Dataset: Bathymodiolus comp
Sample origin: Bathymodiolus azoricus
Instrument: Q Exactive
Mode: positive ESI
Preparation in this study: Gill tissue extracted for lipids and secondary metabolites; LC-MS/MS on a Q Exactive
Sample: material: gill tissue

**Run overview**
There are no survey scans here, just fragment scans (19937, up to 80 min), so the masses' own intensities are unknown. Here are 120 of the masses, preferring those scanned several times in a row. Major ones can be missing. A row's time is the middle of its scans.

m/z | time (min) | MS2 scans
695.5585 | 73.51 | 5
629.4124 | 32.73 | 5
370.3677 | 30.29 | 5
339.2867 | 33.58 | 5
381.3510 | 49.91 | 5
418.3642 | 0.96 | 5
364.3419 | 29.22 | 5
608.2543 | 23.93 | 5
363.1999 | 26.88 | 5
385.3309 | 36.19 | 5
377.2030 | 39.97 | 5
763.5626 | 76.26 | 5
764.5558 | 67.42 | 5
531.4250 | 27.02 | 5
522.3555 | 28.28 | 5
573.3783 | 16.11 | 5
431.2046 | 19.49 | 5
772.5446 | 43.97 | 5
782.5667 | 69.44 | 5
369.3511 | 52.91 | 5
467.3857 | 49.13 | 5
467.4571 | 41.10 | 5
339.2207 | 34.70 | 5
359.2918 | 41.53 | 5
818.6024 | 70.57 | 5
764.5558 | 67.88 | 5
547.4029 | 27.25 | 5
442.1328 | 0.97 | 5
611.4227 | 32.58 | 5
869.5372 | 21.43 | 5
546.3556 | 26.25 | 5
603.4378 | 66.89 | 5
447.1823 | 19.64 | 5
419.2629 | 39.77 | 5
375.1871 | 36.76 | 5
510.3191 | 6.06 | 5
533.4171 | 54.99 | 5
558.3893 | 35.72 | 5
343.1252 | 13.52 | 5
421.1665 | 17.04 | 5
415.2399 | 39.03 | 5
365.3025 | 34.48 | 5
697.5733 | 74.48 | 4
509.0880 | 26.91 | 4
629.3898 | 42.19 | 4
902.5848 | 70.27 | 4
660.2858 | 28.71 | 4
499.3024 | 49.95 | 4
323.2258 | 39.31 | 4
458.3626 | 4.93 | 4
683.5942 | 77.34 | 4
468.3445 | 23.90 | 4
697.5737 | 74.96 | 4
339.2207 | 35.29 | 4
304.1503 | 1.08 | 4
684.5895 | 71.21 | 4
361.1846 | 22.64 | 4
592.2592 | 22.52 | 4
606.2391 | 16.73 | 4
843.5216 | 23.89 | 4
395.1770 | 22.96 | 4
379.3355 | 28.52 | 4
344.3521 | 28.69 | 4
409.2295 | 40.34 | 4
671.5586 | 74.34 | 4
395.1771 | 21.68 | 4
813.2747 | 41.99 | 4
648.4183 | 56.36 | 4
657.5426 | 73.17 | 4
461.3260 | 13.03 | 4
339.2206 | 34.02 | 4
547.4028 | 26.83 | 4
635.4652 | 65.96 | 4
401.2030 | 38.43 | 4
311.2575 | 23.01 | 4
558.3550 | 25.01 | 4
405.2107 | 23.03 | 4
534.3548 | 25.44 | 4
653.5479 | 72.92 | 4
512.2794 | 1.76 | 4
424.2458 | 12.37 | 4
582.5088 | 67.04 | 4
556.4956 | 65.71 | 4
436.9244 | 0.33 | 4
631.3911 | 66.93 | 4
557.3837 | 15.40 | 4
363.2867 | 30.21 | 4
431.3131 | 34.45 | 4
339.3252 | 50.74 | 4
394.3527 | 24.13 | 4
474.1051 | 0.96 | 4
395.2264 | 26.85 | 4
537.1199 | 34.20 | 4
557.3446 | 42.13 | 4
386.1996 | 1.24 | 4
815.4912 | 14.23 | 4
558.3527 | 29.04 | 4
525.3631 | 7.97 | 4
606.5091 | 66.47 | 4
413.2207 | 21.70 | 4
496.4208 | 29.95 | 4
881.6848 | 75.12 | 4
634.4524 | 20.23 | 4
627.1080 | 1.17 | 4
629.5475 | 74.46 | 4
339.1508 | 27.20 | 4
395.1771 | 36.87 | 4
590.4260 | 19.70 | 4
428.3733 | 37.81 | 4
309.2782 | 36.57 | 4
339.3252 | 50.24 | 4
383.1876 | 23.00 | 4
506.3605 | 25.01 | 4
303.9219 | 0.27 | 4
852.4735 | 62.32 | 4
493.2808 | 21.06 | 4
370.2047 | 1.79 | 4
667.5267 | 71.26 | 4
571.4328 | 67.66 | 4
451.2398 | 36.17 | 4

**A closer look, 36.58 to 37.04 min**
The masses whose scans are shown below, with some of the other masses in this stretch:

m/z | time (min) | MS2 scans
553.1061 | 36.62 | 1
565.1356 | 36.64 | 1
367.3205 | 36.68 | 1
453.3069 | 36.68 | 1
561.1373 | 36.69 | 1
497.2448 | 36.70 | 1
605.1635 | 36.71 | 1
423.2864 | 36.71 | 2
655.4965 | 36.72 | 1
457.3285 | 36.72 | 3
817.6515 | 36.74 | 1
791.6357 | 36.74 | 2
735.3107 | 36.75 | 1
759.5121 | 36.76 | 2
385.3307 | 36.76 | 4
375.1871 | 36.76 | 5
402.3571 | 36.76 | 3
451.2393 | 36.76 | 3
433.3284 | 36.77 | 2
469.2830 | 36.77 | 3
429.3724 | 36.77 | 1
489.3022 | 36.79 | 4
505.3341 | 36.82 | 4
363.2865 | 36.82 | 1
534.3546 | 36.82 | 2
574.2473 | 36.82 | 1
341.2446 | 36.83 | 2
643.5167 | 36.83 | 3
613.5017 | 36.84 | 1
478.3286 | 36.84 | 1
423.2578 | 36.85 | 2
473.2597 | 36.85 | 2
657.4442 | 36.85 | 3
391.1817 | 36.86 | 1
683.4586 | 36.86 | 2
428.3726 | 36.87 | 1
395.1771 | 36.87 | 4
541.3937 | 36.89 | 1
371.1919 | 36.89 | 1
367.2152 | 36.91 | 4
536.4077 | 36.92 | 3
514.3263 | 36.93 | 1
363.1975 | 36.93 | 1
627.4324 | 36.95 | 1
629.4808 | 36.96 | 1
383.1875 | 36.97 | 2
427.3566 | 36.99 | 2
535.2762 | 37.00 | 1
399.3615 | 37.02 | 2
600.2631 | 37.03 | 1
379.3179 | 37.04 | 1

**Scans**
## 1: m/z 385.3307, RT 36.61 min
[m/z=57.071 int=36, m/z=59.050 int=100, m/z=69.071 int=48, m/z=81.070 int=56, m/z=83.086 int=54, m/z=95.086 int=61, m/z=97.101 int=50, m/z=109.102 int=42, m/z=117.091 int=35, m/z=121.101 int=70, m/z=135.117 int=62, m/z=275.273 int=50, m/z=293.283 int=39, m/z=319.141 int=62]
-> [M+H]+ of MG 20:1, C23H44O4.
Peak formulas, by exact mass: 57.071 = C4H9+; 59.050 = C3H7O+; 69.071 = C5H9+; 81.070 = C6H9+; 83.086 = C6H11+; 95.086 = C7H11+; 97.101 = C7H13+; 109.102 = C8H13+; 117.091 = C6H13O2+; 121.101 = C9H13+; 135.117 = C10H15+; 275.273 = C20H35+

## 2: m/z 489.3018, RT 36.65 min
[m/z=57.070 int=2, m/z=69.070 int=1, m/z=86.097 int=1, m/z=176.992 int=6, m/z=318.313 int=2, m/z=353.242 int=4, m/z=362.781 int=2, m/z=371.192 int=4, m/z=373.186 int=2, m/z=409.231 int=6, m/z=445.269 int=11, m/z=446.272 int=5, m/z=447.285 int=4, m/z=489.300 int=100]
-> By mass alone: 86.097 C5H12N+, 69.070 C5H9+, 57.070 C4H9+. No formula scored well. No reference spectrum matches.

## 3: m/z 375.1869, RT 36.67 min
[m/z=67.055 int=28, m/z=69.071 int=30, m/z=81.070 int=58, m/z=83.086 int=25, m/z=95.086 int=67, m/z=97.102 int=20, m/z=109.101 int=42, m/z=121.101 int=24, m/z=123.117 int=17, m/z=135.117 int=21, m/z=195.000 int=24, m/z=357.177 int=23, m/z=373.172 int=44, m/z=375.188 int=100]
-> Neutral losses: H2O to 357.177. Ranked ion formulas (unconfirmed): C15H27N4O7+, score 0.52; C14H31O11+, score 0.43. If right, neutral C15H26N4O7, [M+H]+. If C15H27N4O7+: peaks explained: 357.177 C15H25N4O6+, 135.117 C10H15+, 123.117 C9H15+, 121.101 C9H13+, 109.101 C8H13+, 97.102 C7H13+, 95.086 C7H11+, 83.086 C6H11+, 81.070 C6H9+, 69.071 C5H9+, 67.055 C5H7+. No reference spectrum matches.

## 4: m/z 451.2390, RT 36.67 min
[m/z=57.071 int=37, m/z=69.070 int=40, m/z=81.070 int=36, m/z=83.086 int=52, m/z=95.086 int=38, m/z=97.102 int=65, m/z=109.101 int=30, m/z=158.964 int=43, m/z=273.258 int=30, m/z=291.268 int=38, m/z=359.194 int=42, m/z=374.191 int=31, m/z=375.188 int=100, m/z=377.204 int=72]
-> By mass alone: 109.101 C8H13+, 97.102 C7H13+, 95.086 C7H11+, 83.086 C6H11+, 81.070 C6H9+, 69.070 C5H9+, 57.071 C4H9+. No formula scored well. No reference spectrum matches.

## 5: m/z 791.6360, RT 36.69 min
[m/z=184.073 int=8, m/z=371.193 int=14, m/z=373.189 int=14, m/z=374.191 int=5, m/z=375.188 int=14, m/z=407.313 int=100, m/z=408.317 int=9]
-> Comes out with scan 1, and together they fit one molecule, C23H44O4, as [M+H]+ there and [2M+Na]+ here. Probably MG 20:1, C23H44O4, as [2M+Na]+. Another ion of the same compound would help confirm this.
Peak formulas, by exact mass: 407.313 = C23H44NaO4+

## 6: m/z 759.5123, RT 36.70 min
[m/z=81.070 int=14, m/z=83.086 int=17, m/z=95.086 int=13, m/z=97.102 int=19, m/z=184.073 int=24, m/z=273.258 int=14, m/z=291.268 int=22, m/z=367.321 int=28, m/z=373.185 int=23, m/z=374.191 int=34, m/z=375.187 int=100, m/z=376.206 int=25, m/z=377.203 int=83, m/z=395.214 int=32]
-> By mass alone: 97.102 C7H13+, 95.086 C7H11+, 83.086 C6H11+, 81.070 C6H9+. Ranked ion formulas (unconfirmed): C41H72N2NaO9+, score 0.13. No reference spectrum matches.

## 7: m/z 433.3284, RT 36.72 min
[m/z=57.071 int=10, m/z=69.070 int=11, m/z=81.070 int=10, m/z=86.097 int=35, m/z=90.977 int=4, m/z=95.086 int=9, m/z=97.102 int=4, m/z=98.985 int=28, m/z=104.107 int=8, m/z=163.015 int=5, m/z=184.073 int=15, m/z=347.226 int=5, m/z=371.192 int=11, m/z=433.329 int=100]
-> By mass alone: 104.107 C5H14NO+, 97.102 C7H13+, 95.086 C7H11+, 86.097 C5H12N+, 81.070 C6H9+, 69.070 C5H9+, 57.071 C4H9+. Often a marker: 104.107 (choline); isomers are possible. No formula scored well. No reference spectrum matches.

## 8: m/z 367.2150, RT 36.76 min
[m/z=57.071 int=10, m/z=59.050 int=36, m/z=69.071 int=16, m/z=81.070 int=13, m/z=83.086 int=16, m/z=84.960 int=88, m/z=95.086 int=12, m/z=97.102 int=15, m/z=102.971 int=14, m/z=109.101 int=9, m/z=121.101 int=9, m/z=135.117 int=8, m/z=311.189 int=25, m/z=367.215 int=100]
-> By mass alone: 135.117 C10H15+, 121.101 C9H13+, 109.101 C8H13+, 97.102 C7H13+, 95.086 C7H11+, 83.086 C6H11+, 81.070 C6H9+, 69.071 C5H9+, 59.050 C3H7O+. No formula scored well. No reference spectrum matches.

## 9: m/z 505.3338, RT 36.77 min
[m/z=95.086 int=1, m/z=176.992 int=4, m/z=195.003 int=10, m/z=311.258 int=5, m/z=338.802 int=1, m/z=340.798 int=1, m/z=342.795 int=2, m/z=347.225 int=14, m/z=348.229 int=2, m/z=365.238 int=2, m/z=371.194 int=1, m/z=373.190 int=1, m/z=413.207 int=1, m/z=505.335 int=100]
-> Tentative composition C24H50NaO9+. Another ion of the same compound would help confirm this.

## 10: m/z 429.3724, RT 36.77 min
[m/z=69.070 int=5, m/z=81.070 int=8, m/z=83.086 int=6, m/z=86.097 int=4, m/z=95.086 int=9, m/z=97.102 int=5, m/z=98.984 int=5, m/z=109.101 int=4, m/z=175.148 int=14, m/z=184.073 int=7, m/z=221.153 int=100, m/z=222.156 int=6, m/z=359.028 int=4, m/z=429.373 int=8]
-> Tentative composition C29H49O2+.
Peak formulas, by exact mass: 69.070 = C5H9+; 81.070 = C6H9+; 83.086 = C6H11+; 95.086 = C7H11+; 97.102 = C7H13+; 109.101 = C8H13+; 175.148 = C13H19+; 221.153 = C14H21O2+; 429.373 = precursor

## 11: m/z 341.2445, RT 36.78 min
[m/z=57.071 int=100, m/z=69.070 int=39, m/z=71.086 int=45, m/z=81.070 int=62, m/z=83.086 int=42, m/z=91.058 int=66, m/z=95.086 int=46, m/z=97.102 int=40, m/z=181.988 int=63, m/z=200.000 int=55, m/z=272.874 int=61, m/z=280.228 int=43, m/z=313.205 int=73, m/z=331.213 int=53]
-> By mass alone: 97.102 C7H13+, 95.086 C7H11+, 83.086 C6H11+, 81.070 C6H9+, 71.086 C5H11+, 69.070 C5H9+, 57.071 C4H9+. No formula scored well. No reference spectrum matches.

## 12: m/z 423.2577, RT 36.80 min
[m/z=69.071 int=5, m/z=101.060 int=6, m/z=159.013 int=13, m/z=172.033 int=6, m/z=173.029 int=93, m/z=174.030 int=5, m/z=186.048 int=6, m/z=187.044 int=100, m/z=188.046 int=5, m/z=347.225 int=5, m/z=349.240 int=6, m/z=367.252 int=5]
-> By mass alone: 101.060 C5H9O2+, 69.071 C5H9+. No formula scored well. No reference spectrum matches.

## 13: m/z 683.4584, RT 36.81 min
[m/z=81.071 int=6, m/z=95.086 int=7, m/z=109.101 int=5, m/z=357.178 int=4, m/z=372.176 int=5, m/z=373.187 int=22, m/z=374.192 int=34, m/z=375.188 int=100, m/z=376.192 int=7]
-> By mass alone: 109.101 C8H13+, 95.086 C7H11+, 81.071 C6H9+. Ranked ion formulas (unconfirmed): C35H63N4O9+, score 0.33. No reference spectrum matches.

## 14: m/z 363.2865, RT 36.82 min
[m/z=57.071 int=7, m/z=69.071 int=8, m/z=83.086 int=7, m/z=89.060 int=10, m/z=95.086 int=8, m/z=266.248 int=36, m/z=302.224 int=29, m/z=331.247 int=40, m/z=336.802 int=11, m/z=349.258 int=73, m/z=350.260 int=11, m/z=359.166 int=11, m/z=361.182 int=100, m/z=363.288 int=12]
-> By mass alone: 95.086 C7H11+, 89.060 C4H9O2+, 83.086 C6H11+, 69.071 C5H9+. No formula scored well. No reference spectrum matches.

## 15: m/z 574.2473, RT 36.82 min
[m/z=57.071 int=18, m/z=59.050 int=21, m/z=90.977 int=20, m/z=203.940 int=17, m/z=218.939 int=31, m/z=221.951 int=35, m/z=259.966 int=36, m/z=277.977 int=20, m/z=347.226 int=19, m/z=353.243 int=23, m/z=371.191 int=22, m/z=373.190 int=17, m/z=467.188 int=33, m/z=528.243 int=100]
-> Neutral losses: CH2O2 to 528.243. By mass alone: 59.050 C3H7O+, 57.071 C4H9+. No formula scored well. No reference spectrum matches.

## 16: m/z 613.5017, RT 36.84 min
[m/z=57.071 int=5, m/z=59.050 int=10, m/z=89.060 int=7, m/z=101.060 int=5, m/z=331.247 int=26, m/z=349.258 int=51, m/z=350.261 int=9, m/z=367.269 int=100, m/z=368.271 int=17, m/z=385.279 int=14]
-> By mass alone: 89.060 C4H9O2+, 59.050 C3H7O+. No formula scored well. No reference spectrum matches.

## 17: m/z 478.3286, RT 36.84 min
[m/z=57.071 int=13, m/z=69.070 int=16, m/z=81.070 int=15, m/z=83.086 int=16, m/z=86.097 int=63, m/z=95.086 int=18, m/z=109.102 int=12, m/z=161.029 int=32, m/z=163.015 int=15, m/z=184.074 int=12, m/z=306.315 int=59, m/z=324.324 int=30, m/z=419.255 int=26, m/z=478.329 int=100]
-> Probably LPE O-19:2, C24H48NO6P, as [M+H]+.
Peak formulas, by exact mass: 57.071 = C4H9+; 69.070 = C5H9+; 81.070 = C6H9+; 83.086 = C6H11+; 86.097 = C5H12N+; 95.086 = C7H11+; 109.102 = C8H13+; 163.015 = C5H8O4P+; 184.074 = C5H15NO4P+; 478.329 = precursor

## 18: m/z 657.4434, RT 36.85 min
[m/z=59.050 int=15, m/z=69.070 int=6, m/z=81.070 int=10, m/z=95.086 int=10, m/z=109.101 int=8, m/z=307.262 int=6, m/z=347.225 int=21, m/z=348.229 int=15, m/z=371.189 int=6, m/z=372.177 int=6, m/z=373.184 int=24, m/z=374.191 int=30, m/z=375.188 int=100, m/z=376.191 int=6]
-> By mass alone: 109.101 C8H13+, 95.086 C7H11+, 81.070 C6H9+, 69.070 C5H9+, 59.050 C3H7O+. No formula scored well. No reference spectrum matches.

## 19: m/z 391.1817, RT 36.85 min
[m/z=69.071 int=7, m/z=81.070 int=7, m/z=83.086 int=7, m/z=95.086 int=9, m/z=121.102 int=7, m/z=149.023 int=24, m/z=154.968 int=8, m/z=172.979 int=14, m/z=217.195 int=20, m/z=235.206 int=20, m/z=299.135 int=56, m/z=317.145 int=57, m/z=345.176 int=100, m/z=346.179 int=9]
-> Neutral losses: CH2O2 to 345.176. By mass alone: 121.102 C9H13+, 95.086 C7H11+, 83.086 C6H11+, 81.070 C6H9+, 69.071 C5H9+. Ranked ion formulas (unconfirmed): C17H32N2O4PS+, score 0.14. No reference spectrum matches.

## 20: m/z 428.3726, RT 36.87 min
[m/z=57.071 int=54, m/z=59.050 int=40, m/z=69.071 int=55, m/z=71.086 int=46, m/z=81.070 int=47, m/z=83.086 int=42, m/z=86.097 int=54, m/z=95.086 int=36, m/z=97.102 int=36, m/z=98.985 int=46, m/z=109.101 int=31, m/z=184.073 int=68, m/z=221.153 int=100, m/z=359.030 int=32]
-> By mass alone: 109.101 C8H13+, 97.102 C7H13+, 95.086 C7H11+, 86.097 C5H12N+, 83.086 C6H11+, 81.070 C6H9+, 71.086 C5H11+, 69.071 C5H9+. No formula scored well. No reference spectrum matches.

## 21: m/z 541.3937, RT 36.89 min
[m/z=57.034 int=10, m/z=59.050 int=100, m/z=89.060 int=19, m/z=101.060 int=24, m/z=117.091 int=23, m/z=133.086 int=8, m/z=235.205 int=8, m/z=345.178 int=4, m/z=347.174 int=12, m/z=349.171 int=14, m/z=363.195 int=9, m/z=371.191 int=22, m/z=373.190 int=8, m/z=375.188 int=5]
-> [M+H]+ of C27H56O10; best candidate, uncertain: PPG (9), CC(O)COC(C)COC(C)COC(C)COC(C)COC(C)COC(C)COC(C)COC(C)CO. Likely class: Organooxygen compounds.
Peak formulas, by exact mass: 57.034 = C3H5O+; 59.050 = C3H7O+; 89.060 = C4H9O2+; 101.060 = C5H9O2+; 117.091 = C6H13O2+; 133.086 = C6H13O3+; 235.205 = C16H27O+; 371.191 = C15H31O10+
Ranked candidates for C27H56O10 [M+H]+: 0.52 PPG (9), CC(O)COC(C)COC(C)COC(C)COC(C)COC(C)COC(C)COC(C)COC(C)CO; 0.48 something else

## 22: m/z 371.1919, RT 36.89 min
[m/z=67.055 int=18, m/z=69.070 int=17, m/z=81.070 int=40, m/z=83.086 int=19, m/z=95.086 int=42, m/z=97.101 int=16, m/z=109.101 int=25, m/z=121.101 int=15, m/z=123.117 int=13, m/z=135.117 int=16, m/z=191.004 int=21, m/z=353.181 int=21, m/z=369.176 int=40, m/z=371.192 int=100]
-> Ranked ion formulas (unconfirmed): C15H31O10+, score 0.79. If right, neutral C15H30O10, [M+H]+. If C15H31O10+: assigned ions: 353.181 C15H29O9+, 135.117 C10H15+, 123.117 C9H15+, 121.101 C9H13+, 109.101 C8H13+, 97.101 C7H13+, 95.086 C7H11+, 83.086 C6H11+, 81.070 C6H9+, 69.070 C5H9+, 67.055 C5H7+. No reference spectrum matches.

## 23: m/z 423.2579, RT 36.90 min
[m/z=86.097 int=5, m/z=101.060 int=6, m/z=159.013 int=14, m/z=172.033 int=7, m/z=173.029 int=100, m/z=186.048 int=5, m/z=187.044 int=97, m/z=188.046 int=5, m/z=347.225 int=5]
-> By mass alone: 101.060 C5H9O2+, 86.097 C5H12N+. No formula scored well. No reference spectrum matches.

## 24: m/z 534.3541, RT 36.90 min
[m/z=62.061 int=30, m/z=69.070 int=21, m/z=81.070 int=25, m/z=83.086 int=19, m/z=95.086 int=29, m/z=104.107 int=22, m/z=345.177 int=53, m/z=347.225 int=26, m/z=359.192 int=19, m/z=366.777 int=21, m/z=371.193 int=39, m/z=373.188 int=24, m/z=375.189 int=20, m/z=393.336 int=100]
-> The ion is C27H53NO7P+.
Peak formulas, by exact mass: 62.061 = C2H8NO+; 69.070 = C5H9+; 81.070 = C6H9+; 83.086 = C6H11+; 95.086 = C7H11+; 104.107 = C5H14NO+; 393.336 = C25H45O3+

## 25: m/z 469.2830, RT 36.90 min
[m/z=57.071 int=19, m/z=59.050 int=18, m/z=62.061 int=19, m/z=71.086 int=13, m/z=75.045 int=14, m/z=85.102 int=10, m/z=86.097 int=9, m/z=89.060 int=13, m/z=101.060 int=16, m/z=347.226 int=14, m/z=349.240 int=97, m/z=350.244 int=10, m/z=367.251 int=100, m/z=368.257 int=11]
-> By mass alone: 101.060 C5H9O2+, 89.060 C4H9O2+, 86.097 C5H12N+, 85.102 C6H13+, 75.045 C3H7O2+, 71.086 C5H11+, 62.061 C2H8NO+, 59.050 C3H7O+. Ranked ion formulas (unconfirmed): C31H37N2O2+, score 0.14. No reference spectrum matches.

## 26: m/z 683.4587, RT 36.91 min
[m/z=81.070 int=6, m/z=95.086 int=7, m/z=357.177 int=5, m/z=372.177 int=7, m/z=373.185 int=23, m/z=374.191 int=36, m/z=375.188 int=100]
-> By mass alone: 95.086 C7H11+, 81.070 C6H9+. Ranked ion formulas (unconfirmed): C35H63N4O9+, score 0.14. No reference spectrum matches.

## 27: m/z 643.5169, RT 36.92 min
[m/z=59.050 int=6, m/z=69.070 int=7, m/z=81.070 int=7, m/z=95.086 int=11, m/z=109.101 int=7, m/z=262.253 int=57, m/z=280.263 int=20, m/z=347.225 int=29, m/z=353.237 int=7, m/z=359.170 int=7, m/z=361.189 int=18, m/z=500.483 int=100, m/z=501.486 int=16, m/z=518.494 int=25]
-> [M+H]+ of C36H71N2O5P; a weak lead is CCCCCCCCCC=CCCC=CC(O)C(COP(=O)(O)CCN)NC(=O)CCCCCCCCCCCCCCC or something close to it. Likely class: Sphingolipids.
Peak formulas, by exact mass: 59.050 = C3H7O+; 69.070 = C5H9+; 81.070 = C6H9+; 95.086 = C7H11+; 109.101 = C8H13+; 262.253 = C18H32N+; 280.263 = C18H34NO+; 361.189 = C16H30N2O5P+; 500.483 = C34H62NO+; 518.494 = C34H64NO2+
Ranked candidates for C36H71N2O5P [M+H]+: 0.37 CCCCCCCCCC=CCCC=CC(O)C(COP(=O)(O)CCN)NC(=O)CCCCCCCCCCCCCCC; 0.63 something else

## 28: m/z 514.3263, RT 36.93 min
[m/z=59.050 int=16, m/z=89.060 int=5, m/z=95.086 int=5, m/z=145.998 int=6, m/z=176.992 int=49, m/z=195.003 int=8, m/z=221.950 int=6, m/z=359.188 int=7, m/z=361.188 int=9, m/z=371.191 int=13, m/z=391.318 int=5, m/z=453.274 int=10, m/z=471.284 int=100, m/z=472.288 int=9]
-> Tentatively the lipid LPE O-20:2 (C25H50NO6P, [M+Na]+).
Peak formulas, by exact mass: 59.050 = C3H7O+; 95.086 = C7H11+; 145.998 = C2H6NNaO3P+; 176.992 = C3H7NaO5P+; 195.003 = C3H9NaO6P+; 391.318 = C23H44NaO3+; 453.274 = C23H43NaO5P+ (C2H7NO lost); 471.284 = C23H45NaO6P+ (C2H5N lost)

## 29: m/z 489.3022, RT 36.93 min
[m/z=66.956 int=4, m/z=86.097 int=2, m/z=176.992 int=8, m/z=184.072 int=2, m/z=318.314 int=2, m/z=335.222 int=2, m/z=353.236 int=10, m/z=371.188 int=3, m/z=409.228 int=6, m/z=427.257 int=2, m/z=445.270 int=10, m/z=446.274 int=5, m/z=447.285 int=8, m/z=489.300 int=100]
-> By mass alone: 86.097 C5H12N+. No formula scored well. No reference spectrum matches.

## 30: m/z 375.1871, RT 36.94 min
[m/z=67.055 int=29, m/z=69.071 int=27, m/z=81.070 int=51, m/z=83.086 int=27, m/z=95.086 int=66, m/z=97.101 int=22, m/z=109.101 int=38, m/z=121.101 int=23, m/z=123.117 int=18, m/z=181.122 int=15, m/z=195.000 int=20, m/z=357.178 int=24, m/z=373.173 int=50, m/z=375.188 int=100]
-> Neutral losses: H2O to 357.178. Ranked ion formulas (unconfirmed): C15H27N4O7+, score 0.61; C14H31O11+, score 0.35. If right, neutral C15H26N4O7, [M+H]+. If C15H27N4O7+: peaks explained: 357.178 C15H25N4O6+, 181.122 C11H17O2+, 123.117 C9H15+, 121.101 C9H13+, 109.101 C8H13+, 97.101 C7H13+, 95.086 C7H11+, 83.086 C6H11+, 81.070 C6H9+, 69.071 C5H9+, 67.055 C5H7+. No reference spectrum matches.

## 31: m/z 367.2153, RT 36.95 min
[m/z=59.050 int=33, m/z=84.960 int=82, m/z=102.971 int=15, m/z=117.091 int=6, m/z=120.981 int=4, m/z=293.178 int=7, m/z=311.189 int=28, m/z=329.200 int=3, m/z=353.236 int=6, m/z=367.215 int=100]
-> By mass alone: 117.091 C6H13O2+, 59.050 C3H7O+. No formula scored well. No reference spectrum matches.

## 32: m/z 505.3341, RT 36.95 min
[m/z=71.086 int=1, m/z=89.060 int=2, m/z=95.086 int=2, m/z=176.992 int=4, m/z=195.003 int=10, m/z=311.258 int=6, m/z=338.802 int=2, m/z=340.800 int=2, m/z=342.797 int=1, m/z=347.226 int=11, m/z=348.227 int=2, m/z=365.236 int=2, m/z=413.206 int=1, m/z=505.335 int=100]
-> Tentative composition C24H50NaO9+. Another ion of the same compound would help confirm this.

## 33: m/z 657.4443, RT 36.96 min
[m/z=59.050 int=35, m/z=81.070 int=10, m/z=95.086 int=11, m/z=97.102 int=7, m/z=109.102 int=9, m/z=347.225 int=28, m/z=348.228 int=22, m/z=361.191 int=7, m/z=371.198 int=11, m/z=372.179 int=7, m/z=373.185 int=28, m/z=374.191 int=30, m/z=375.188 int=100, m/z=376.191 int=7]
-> By mass alone: 109.102 C8H13+, 97.102 C7H13+, 95.086 C7H11+, 81.070 C6H9+, 59.050 C3H7O+. No formula scored well. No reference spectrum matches.

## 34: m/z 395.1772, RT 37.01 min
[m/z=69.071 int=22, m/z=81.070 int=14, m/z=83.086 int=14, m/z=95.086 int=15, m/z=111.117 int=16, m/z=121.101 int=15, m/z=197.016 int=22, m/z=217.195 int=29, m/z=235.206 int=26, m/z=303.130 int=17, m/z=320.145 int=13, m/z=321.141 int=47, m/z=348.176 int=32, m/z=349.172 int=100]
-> Neutral losses: CH2O2 to 349.172. By mass alone: 121.101 C9H13+, 111.117 C8H15+, 95.086 C7H11+, 83.086 C6H11+, 81.070 C6H9+, 69.071 C5H9+. No formula scored well. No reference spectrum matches.

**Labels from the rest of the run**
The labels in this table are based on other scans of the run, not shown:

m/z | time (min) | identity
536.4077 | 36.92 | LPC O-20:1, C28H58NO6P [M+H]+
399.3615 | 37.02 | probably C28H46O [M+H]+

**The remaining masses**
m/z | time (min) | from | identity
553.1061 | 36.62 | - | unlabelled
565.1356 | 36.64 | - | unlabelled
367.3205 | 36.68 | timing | probably [M+H-H2O]+ of the molecule that gives 385.3307 (MG 20:1)
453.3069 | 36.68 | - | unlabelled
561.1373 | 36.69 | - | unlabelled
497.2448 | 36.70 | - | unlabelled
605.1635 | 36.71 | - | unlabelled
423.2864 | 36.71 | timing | probably [M+K]+ of the molecule that gives 385.3307 (MG 20:1)
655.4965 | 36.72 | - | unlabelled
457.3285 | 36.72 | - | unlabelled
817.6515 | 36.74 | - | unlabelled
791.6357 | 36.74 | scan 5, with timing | probably [2M+Na]+ of the molecule that gives 385.3307 (MG 20:1)
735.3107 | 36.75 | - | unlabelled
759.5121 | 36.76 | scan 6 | unlabelled
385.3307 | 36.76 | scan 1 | MG 20:1, C23H44O4 [M+H]+
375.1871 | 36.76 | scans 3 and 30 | unlabelled
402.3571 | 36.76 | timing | probably [M+NH4]+ of the molecule that gives 385.3307 (MG 20:1)
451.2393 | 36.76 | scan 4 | unlabelled
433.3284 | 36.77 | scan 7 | unlabelled
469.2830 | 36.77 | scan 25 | unlabelled
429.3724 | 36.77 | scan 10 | tentatively C29H49O2+
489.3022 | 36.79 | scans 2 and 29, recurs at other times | unlabelled (perhaps background, or a peak's tail)
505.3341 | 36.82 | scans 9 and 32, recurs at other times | tentatively C24H50NaO9+ (perhaps background, or a peak's tail)
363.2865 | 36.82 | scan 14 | unlabelled
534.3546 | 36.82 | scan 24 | C27H53NO7P+
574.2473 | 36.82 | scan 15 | unlabelled
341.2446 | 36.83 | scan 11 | unlabelled
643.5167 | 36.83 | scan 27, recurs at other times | tentatively CCCCCCCCCC=CCCC=CC(O)C(COP(=O)(O)CCN)NC(=O)CCCCCCCCCCCCCCC or an isomer, C36H71N2O5P [M+H]+ (perhaps background, or a peak's tail)
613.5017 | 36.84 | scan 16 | unlabelled
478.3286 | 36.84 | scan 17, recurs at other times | likely LPE O-19:2, C24H48NO6P [M+H]+ (perhaps background, or a peak's tail)
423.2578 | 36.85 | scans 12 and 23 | unlabelled
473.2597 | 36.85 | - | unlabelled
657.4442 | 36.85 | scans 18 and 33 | unlabelled
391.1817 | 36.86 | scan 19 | unlabelled
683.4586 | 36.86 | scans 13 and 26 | unlabelled
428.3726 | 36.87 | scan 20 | unlabelled
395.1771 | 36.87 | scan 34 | unlabelled
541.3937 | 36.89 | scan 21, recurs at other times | tentatively PPG (9), C27H56O10 [M+H]+, usually a lab contaminant (perhaps background, or a peak's tail)
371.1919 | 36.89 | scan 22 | unlabelled
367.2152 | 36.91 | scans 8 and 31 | unlabelled
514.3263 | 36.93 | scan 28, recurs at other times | tentatively LPE O-20:2, C25H50NO6P [M+Na]+ (perhaps background, or a peak's tail)
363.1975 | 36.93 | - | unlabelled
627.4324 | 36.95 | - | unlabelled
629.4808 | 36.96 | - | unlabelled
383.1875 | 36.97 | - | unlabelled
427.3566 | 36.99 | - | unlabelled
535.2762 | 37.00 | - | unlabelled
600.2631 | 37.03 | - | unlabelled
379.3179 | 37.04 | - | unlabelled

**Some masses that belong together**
- At 36.76 min, 5 masses probably come from one molecule, MG 20:1 (C23H44O4): 385.3307 [M+H]+, 402.3571 [M+NH4]+, 423.2864 [M+K]+, 367.3205 [M+H-H2O]+ and 791.6357 [2M+Na]+.